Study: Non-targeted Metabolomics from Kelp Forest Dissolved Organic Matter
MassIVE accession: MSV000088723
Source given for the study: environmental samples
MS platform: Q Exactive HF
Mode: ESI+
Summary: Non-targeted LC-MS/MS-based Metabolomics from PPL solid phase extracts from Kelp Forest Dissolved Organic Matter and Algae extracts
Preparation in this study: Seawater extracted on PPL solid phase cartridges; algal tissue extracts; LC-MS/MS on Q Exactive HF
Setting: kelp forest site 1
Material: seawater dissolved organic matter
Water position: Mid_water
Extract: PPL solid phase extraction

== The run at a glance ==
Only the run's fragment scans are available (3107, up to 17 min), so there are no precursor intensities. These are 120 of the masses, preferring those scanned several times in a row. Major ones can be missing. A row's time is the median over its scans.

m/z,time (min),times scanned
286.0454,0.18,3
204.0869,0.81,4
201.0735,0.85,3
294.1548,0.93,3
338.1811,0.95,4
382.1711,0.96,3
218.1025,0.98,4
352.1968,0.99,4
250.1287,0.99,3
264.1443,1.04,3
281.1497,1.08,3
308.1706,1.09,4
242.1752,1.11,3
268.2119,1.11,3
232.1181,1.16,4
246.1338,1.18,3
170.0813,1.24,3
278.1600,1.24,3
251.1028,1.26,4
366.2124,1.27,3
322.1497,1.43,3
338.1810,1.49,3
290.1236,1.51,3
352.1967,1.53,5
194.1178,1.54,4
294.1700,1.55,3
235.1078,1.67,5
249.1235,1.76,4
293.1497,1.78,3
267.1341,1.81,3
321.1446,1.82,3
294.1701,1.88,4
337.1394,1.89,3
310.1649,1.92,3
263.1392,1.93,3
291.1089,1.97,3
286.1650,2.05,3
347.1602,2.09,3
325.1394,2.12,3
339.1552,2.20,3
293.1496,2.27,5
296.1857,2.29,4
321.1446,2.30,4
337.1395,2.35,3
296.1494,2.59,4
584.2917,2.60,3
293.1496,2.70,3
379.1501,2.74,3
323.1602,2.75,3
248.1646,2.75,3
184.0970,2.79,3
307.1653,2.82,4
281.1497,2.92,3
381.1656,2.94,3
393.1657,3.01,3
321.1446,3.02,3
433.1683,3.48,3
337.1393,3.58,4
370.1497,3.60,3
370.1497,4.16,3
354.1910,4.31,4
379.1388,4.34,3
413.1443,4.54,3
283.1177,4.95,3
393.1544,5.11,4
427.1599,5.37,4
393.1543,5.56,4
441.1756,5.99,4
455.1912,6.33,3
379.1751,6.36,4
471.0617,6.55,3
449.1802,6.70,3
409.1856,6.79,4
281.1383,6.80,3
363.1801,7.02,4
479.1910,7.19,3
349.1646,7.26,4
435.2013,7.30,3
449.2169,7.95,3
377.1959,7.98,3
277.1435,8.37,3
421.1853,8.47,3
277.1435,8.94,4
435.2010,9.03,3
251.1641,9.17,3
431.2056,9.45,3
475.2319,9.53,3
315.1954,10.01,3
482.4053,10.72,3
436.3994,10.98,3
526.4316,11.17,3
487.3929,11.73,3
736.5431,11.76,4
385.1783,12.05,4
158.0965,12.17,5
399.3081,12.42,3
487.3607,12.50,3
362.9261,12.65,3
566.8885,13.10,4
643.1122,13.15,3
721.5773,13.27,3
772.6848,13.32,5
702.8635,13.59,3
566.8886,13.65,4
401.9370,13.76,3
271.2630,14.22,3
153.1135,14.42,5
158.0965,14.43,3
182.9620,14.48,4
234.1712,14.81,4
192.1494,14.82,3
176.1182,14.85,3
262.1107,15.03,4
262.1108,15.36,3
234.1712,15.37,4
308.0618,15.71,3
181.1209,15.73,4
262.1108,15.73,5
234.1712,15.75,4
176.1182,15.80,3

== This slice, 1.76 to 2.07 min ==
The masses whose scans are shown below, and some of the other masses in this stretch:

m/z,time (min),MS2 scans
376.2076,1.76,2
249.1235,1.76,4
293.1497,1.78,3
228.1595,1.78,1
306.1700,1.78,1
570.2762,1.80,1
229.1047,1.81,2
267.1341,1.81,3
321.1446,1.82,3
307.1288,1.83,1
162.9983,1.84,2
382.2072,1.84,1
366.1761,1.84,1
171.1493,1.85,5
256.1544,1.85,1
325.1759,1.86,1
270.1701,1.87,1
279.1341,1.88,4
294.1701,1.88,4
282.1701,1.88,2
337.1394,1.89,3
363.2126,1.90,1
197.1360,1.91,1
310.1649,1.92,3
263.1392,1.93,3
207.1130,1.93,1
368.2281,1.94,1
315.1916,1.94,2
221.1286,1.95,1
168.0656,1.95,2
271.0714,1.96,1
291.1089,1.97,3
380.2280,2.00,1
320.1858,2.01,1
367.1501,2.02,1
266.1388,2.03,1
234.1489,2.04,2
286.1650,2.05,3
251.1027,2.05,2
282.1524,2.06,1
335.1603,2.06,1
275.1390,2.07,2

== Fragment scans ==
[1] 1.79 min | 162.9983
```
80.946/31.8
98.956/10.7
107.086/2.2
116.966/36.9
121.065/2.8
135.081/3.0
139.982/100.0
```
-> Reads as inorganic or metal-containing ion. (p = 0.80)

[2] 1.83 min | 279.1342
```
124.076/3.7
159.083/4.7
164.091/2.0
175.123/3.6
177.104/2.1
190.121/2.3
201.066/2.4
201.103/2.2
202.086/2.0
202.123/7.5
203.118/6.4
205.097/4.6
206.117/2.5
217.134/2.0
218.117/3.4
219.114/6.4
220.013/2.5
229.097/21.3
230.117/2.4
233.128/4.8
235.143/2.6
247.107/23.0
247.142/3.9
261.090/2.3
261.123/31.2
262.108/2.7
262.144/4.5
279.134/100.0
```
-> The ion is C14H19N2O4+. (p = 0.90).
Assigned peaks:
  m/z 124.076 C7H10NO+
  m/z 175.123 C11H15N2+
  m/z 201.066 C11H9N2O2+
  m/z 201.103 C12H13N2O+
  m/z 202.086 C12H12NO2+
  m/z 202.123 C13H16NO+
  m/z 203.118 C12H15N2O+
  m/z 205.097 C11H13N2O2+
  m/z 206.117 C12H16NO2+
  m/z 217.134 C13H17N2O+
  m/z 218.117 C13H16NO2+
  m/z 229.097 C13H13N2O2+
  m/z 233.128 C13H17N2O2+
  m/z 247.107 C13H15N2O3+
  m/z 261.123 C14H17N2O3+
  m/z 262.108 C14H16NO4+
  m/z 279.134 C14H19N2O4+ (precursor)

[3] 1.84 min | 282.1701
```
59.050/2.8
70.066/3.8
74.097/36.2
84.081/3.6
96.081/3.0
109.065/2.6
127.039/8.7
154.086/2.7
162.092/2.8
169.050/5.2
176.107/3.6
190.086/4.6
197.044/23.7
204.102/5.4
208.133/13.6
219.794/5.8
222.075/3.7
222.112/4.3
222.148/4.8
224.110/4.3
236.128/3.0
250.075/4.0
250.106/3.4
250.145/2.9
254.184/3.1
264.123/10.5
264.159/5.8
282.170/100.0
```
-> The ion is C15H24NO4+. (p = 0.98).
Assigned peaks:
  m/z 59.050 C3H7O+
  m/z 70.066 C4H8N+
  m/z 74.097 C4H12N+
  m/z 84.081 C5H10N+
  m/z 96.081 C6H10N+
  m/z 109.065 C7H9O+
  m/z 127.039 C6H7O3+
  m/z 154.086 C8H12NO2+
  m/z 162.092 C10H12NO+
  m/z 169.050 C8H9O4+
  m/z 176.107 C11H14NO+
  m/z 204.102 C12H14NO2+
  m/z 208.133 C12H18NO2+
  m/z 222.112 C12H16NO3+
  m/z 222.148 C13H20NO2+
  m/z 236.128 C13H18NO3+
  m/z 250.145 C14H20NO3+
  m/z 264.159 C15H22NO3+
  m/z 282.170 C15H24NO4+ (precursor)

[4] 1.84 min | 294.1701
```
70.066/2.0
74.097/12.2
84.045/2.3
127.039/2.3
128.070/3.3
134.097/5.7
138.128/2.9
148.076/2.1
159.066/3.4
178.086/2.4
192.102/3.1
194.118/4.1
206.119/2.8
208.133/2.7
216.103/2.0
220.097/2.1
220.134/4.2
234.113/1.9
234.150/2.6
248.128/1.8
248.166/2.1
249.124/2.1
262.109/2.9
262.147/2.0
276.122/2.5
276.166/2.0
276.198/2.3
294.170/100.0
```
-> The ion is C16H24NO4+. (p = 0.99).
Assigned peaks:
  m/z 70.066 C4H8N+
  m/z 74.097 C4H12N+
  m/z 84.045 C4H6NO+
  m/z 127.039 C6H7O3+
  m/z 128.070 C6H10NO2+
  m/z 134.097 C9H12N+
  m/z 138.128 C9H16N+
  m/z 148.076 C9H10NO+
  m/z 159.066 C7H11O4+
  m/z 178.086 C10H12NO2+
  m/z 192.102 C11H14NO2+
  m/z 194.118 C11H16NO2+
  m/z 206.119 C12H16NO2+
  m/z 208.133 C12H18NO2+
  m/z 216.103 C13H14NO2+
  m/z 220.097 C12H14NO3+
  m/z 220.134 C13H18NO2+
  m/z 234.113 C13H16NO3+
  m/z 234.150 C14H20NO2+
  m/z 248.128 C14H18NO3+
  m/z 248.166 C15H22NO2+
  m/z 294.170 C16H24NO4+ (precursor)

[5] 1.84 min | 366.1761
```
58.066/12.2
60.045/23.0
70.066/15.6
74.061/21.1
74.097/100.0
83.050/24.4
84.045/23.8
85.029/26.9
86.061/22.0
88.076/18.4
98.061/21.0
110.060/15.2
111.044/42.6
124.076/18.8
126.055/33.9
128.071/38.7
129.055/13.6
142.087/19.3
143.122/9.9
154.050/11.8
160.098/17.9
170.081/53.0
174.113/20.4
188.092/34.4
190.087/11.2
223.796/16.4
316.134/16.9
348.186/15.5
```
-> Ion C15H28NO9+, likely [M+H]+ of C15H27NO9; structure open. (p = 0.95). Class: Organooxygen compounds.
Assigned peaks:
  m/z 58.066 C3H8N+
  m/z 60.045 C2H6NO+
  m/z 70.066 C4H8N+
  m/z 74.061 C3H8NO+
  m/z 74.097 C4H12N+
  m/z 83.050 C5H7O+
  m/z 84.045 C4H6NO+
  m/z 85.029 C4H5O2+
  m/z 86.061 C4H8NO+
  m/z 88.076 C4H10NO+
  m/z 98.061 C5H8NO+
  m/z 110.060 C6H8NO+
  m/z 111.044 C6H7O2+
  m/z 124.076 C7H10NO+
  m/z 126.055 C6H8NO2+
  m/z 128.071 C6H10NO2+
  m/z 129.055 C6H9O3+
  m/z 142.087 C7H12NO2+
  m/z 154.050 C7H8NO3+
  m/z 160.098 C7H14NO3+
  m/z 170.081 C8H12NO3+
  m/z 174.113 C8H16NO3+
  m/z 188.092 C8H14NO4+
  m/z 190.087 C11H12NO2+

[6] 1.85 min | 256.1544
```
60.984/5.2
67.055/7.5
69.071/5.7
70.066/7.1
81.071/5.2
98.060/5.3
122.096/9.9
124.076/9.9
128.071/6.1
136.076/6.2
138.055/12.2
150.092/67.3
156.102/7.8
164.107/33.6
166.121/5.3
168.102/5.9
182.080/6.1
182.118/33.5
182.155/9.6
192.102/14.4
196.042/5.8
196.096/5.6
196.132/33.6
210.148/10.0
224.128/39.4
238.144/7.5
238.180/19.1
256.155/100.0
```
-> The ion is C13H22NO4+. (p = 1.00).
Assigned peaks:
  m/z 67.055 C5H7+
  m/z 69.071 C5H9+
  m/z 70.066 C4H8N+
  m/z 81.071 C6H9+
  m/z 98.060 C5H8NO+
  m/z 122.096 C8H12N+
  m/z 124.076 C7H10NO+
  m/z 128.071 C6H10NO2+
  m/z 136.076 C8H10NO+
  m/z 138.055 C7H8NO2+
  m/z 150.092 C9H12NO+
  m/z 156.102 C8H14NO2+
  m/z 164.107 C10H14NO+
  m/z 168.102 C9H14NO2+
  m/z 182.118 C10H16NO2+
  m/z 182.155 C11H20NO+
  m/z 192.102 C11H14NO2+
  m/z 196.096 C10H14NO3+
  m/z 210.148 C12H20NO2+
  m/z 224.128 C12H18NO3+
  m/z 238.144 C13H20NO3+
  m/z 256.155 C13H22NO4+ (precursor)

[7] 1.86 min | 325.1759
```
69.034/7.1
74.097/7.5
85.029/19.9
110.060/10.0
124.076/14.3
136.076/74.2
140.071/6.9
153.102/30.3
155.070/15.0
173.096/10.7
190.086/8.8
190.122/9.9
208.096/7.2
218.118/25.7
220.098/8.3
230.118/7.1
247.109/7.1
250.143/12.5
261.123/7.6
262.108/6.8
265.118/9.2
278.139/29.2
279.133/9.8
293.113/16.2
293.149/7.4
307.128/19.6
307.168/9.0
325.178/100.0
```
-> The ion is C16H25N2O5+. (p = 0.98).
Assigned peaks:
  m/z 69.034 C4H5O+
  m/z 74.097 C4H12N+
  m/z 85.029 C4H5O2+
  m/z 110.060 C6H8NO+
  m/z 124.076 C7H10NO+
  m/z 136.076 C8H10NO+
  m/z 140.071 C7H10NO2+
  m/z 153.102 C8H13N2O+
  m/z 155.070 C8H11O3+
  m/z 173.096 C12H13O+
  m/z 190.086 C11H12NO2+
  m/z 190.122 C12H16NO+
  m/z 208.096 C11H14NO3+
  m/z 218.118 C13H16NO2+
  m/z 220.098 C12H14NO3+
  m/z 230.118 C14H16NO2+
  m/z 247.109 C13H15N2O3+
  m/z 250.143 C14H20NO3+
  m/z 261.123 C14H17N2O3+
  m/z 262.108 C14H16NO4+
  m/z 265.118 C13H17N2O4+
  m/z 278.139 C15H20NO4+
  m/z 293.149 C15H21N2O4+
  m/z 325.178 C16H25N2O5+ (precursor)

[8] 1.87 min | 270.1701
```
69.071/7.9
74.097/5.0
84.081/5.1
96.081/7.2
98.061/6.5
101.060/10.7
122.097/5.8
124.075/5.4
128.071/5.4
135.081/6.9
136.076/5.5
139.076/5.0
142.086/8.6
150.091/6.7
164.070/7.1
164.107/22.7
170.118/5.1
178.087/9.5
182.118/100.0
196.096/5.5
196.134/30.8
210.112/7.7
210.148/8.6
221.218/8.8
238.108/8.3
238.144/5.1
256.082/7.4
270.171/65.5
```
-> The ion is C14H24NO4+. (p = 0.97).
Assigned peaks:
  m/z 69.071 C5H9+
  m/z 74.097 C4H12N+
  m/z 84.081 C5H10N+
  m/z 96.081 C6H10N+
  m/z 98.061 C5H8NO+
  m/z 101.060 C5H9O2+
  m/z 122.097 C8H12N+
  m/z 124.075 C7H10NO+
  m/z 128.071 C6H10NO2+
  m/z 135.081 C9H11O+
  m/z 136.076 C8H10NO+
  m/z 139.076 C8H11O2+
  m/z 142.086 C7H12NO2+
  m/z 150.091 C9H12NO+
  m/z 164.107 C10H14NO+
  m/z 170.118 C9H16NO2+
  m/z 182.118 C10H16NO2+
  m/z 196.096 C10H14NO3+
  m/z 196.134 C11H18NO2+
  m/z 210.112 C11H16NO3+
  m/z 210.148 C12H20NO2+
  m/z 238.144 C13H20NO3+
  m/z 270.171 C14H24NO4+ (precursor)

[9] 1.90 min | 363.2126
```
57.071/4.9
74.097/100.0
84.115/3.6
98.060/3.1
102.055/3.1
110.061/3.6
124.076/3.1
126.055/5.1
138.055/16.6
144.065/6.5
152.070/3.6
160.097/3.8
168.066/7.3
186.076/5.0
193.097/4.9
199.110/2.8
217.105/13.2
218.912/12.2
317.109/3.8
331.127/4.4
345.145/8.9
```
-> Fragments with one fitting formula: 138.055 C7H8NO2+.

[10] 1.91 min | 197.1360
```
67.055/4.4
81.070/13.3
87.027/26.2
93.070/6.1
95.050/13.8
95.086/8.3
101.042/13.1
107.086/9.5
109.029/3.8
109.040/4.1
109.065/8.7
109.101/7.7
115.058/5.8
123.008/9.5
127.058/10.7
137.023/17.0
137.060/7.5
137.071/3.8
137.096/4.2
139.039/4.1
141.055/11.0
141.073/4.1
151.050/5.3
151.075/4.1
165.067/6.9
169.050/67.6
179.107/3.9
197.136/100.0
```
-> Fragments with one fitting formula: 109.101 C8H13+, 107.086 C8H11+, 95.086 C7H11+, 93.070 C7H9+, 81.070 C6H9+, 67.055 C5H7+.

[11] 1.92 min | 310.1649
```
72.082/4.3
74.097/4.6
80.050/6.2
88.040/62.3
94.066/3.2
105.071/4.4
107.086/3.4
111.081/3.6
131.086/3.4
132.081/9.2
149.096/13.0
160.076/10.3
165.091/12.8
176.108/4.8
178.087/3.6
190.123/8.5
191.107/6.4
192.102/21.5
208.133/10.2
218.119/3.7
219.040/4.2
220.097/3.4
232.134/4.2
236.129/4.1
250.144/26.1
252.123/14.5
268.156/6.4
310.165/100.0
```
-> The ion is C16H24NO5+. (p = 1.00).
Assigned peaks:
  m/z 72.082 C4H10N+
  m/z 74.097 C4H12N+
  m/z 80.050 C5H6N+
  m/z 88.040 C3H6NO2+
  m/z 94.066 C6H8N+
  m/z 105.071 C8H9+
  m/z 107.086 C8H11+
  m/z 111.081 C7H11O+
  m/z 131.086 C10H11+
  m/z 132.081 C9H10N+
  m/z 149.096 C10H13O+
  m/z 160.076 C10H10NO+
  m/z 165.091 C10H13O2+
  m/z 176.108 C11H14NO+
  m/z 178.087 C10H12NO2+
  m/z 190.123 C12H16NO+
  m/z 191.107 C12H15O2+
  m/z 192.102 C11H14NO2+
  m/z 208.133 C12H18NO2+
  m/z 218.119 C13H16NO2+
  m/z 220.097 C12H14NO3+
  m/z 232.134 C14H18NO2+
  m/z 236.129 C13H18NO3+
  m/z 250.144 C14H20NO3+
  m/z 252.123 C13H18NO4+
  m/z 268.156 C14H22NO4+
  m/z 310.165 C16H24NO5+ (precursor)

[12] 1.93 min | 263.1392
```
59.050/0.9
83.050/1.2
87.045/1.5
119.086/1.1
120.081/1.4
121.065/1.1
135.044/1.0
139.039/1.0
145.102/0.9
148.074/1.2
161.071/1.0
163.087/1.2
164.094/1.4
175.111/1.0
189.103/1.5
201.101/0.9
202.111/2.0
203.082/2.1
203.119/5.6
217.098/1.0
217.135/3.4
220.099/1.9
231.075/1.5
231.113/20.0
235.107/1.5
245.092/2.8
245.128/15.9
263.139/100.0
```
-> The ion is C14H19N2O3+. (p = 1.00).
Assigned peaks:
  m/z 59.050 C3H7O+
  m/z 83.050 C5H7O+
  m/z 87.045 C4H7O2+
  m/z 119.086 C9H11+
  m/z 120.081 C8H10N+
  m/z 121.065 C8H9O+
  m/z 135.044 C8H7O2+
  m/z 139.039 C7H7O3+
  m/z 145.102 C11H13+
  m/z 161.071 C9H9N2O+
  m/z 163.087 C9H11N2O+
  m/z 175.111 C12H15O+
  m/z 189.103 C11H13N2O+
  m/z 203.082 C11H11N2O2+
  m/z 203.119 C12H15N2O+
  m/z 217.098 C12H13N2O2+
  m/z 231.113 C13H15N2O2+
  m/z 235.107 C12H15N2O3+
  m/z 245.128 C14H17N2O2+
  m/z 263.139 C14H19N2O3+ (precursor)

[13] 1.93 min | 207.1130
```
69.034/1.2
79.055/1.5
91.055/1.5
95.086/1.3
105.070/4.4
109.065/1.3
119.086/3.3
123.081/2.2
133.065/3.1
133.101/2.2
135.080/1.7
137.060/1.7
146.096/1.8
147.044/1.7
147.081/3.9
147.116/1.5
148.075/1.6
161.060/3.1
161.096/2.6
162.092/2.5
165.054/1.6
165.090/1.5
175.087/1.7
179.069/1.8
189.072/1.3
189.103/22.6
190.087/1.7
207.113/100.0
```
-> The ion is C11H15N2O2+. (p = 0.98).
Assigned peaks:
  m/z 69.034 C4H5O+
  m/z 79.055 C6H7+
  m/z 91.055 C7H7+
  m/z 95.086 C7H11+
  m/z 105.070 C8H9+
  m/z 109.065 C7H9O+
  m/z 119.086 C9H11+
  m/z 123.081 C8H11O+
  m/z 133.065 C9H9O+
  m/z 133.101 C10H13+
  m/z 135.080 C9H11O+
  m/z 137.060 C8H9O2+
  m/z 146.096 C10H12N+
  m/z 147.044 C9H7O2+
  m/z 147.081 C10H11O+
  m/z 148.075 C9H10NO+
  m/z 161.060 C10H9O2+
  m/z 162.092 C10H12NO+
  m/z 175.087 C10H11N2O+
  m/z 189.103 C11H13N2O+
  m/z 190.087 C11H12NO2+
  m/z 207.113 C11H15N2O2+ (precursor)

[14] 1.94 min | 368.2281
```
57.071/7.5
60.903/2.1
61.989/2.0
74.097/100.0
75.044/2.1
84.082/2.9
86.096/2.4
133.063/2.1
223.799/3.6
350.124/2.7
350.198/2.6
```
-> Ranked ion formulas (unconfirmed): C16H34NO8+, score 0.76. Fragments with one fitting formula: 74.097 C4H12N+.

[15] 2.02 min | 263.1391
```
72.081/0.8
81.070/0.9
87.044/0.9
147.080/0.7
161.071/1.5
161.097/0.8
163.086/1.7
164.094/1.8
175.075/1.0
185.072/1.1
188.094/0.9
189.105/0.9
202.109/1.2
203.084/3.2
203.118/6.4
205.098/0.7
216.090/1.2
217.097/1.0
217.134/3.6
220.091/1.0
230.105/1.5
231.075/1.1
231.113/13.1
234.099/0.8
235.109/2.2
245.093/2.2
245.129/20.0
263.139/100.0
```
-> The ion is C14H19N2O3+. (p = 1.00).
Assigned peaks:
  m/z 72.081 C4H10N+
  m/z 81.070 C6H9+
  m/z 87.044 C4H7O2+
  m/z 161.071 C9H9N2O+
  m/z 163.086 C9H11N2O+
  m/z 175.075 C11H11O2+
  m/z 185.072 C11H9N2O+
  m/z 203.118 C12H15N2O+
  m/z 217.097 C12H13N2O2+
  m/z 217.134 C13H17N2O+
  m/z 231.113 C13H15N2O2+
  m/z 245.129 C14H17N2O2+
  m/z 263.139 C14H19N2O3+ (precursor)

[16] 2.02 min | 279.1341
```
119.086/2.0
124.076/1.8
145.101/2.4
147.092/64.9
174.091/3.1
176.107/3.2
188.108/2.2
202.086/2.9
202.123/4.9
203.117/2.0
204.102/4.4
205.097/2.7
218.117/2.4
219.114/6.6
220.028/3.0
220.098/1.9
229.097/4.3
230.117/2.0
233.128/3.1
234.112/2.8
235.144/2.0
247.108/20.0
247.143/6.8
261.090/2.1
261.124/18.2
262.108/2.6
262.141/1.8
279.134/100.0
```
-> The ion is C14H19N2O4+. (p = 0.95).
Assigned peaks:
  m/z 147.092 C9H11N2+
  m/z 176.107 C11H14NO+
  m/z 202.086 C12H12NO2+
  m/z 202.123 C13H16NO+
  m/z 204.102 C12H14NO2+
  m/z 205.097 C11H13N2O2+
  m/z 219.114 C12H15N2O2+
  m/z 229.097 C13H13N2O2+
  m/z 233.128 C13H17N2O2+
  m/z 234.112 C13H16NO3+
  m/z 247.108 C13H15N2O3+
  m/z 261.124 C14H17N2O3+
  m/z 262.108 C14H16NO4+
  m/z 279.134 C14H19N2O4+ (precursor)

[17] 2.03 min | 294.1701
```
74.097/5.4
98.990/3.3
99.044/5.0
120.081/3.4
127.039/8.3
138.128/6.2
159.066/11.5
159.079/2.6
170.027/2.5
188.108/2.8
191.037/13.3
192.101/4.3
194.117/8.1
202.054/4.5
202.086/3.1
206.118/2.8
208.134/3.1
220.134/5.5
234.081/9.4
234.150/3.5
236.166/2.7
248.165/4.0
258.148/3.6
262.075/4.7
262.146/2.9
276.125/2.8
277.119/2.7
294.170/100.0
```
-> Tentative composition C16H24NO4+.

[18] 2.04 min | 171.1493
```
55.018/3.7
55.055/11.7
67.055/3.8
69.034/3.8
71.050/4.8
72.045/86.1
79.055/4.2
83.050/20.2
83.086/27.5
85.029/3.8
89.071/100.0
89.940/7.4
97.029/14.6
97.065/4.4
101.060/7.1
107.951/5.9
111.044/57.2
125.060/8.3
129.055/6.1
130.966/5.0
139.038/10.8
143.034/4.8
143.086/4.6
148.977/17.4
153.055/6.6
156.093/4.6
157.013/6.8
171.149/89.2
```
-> Ion C9H19N2O+, likely [M+H]+ of C9H18N2O; structure open. (p = 0.98).
Structure candidates for C9H18N2O [M+H]+, most likely first:
  3-Cyclohexyl-1,1-dimethylurea, CN(C)C(=O)NC1CCCCC1: 10%
  other: 90%
Assigned peaks:
  m/z 55.055 C4H7+
  m/z 71.050 C4H7O+
  m/z 72.045 C3H6NO+
  m/z 79.055 C6H7+
  m/z 83.050 C5H7O+
  m/z 83.086 C6H11+
  m/z 89.071 C3H9N2O+
  m/z 97.065 C6H9O+
  m/z 171.149 C9H19N2O+ (precursor)

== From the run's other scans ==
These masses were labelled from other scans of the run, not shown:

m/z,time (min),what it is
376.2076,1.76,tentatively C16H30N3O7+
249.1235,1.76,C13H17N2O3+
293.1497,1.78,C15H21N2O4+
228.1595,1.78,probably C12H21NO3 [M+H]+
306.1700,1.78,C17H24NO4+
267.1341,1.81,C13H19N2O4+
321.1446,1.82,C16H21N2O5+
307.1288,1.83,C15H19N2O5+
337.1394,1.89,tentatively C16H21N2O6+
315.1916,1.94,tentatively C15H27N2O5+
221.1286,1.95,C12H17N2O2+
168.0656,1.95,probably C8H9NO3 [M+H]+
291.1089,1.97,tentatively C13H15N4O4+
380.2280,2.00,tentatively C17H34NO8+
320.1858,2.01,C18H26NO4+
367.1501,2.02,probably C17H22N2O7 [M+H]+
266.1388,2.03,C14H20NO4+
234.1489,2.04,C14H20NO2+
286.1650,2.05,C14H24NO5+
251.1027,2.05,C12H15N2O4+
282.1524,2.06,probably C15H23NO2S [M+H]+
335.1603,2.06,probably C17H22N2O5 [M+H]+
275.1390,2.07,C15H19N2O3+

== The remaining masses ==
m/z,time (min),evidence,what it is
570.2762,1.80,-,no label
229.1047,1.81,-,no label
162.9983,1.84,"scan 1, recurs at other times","probably an inorganic or metal-containing ion (perhaps background, or a peak's tail)"
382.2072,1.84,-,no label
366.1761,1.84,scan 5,probably C15H27NO9 [M+H]+
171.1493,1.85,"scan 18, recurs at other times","probably C9H18N2O [M+H]+ (perhaps background, or a peak's tail)"
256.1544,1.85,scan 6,C13H22NO4+
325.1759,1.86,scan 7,C16H25N2O5+
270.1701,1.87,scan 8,C14H24NO4+
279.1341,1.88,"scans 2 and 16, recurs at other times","C14H19N2O4+ (perhaps background, or a peak's tail)"
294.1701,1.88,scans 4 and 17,C16H24NO4+
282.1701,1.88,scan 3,C15H24NO4+
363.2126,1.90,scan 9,no label
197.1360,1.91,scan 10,no label
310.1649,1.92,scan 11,C16H24NO5+
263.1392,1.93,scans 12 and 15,C14H19N2O3+
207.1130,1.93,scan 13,C11H15N2O2+
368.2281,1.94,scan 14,no label
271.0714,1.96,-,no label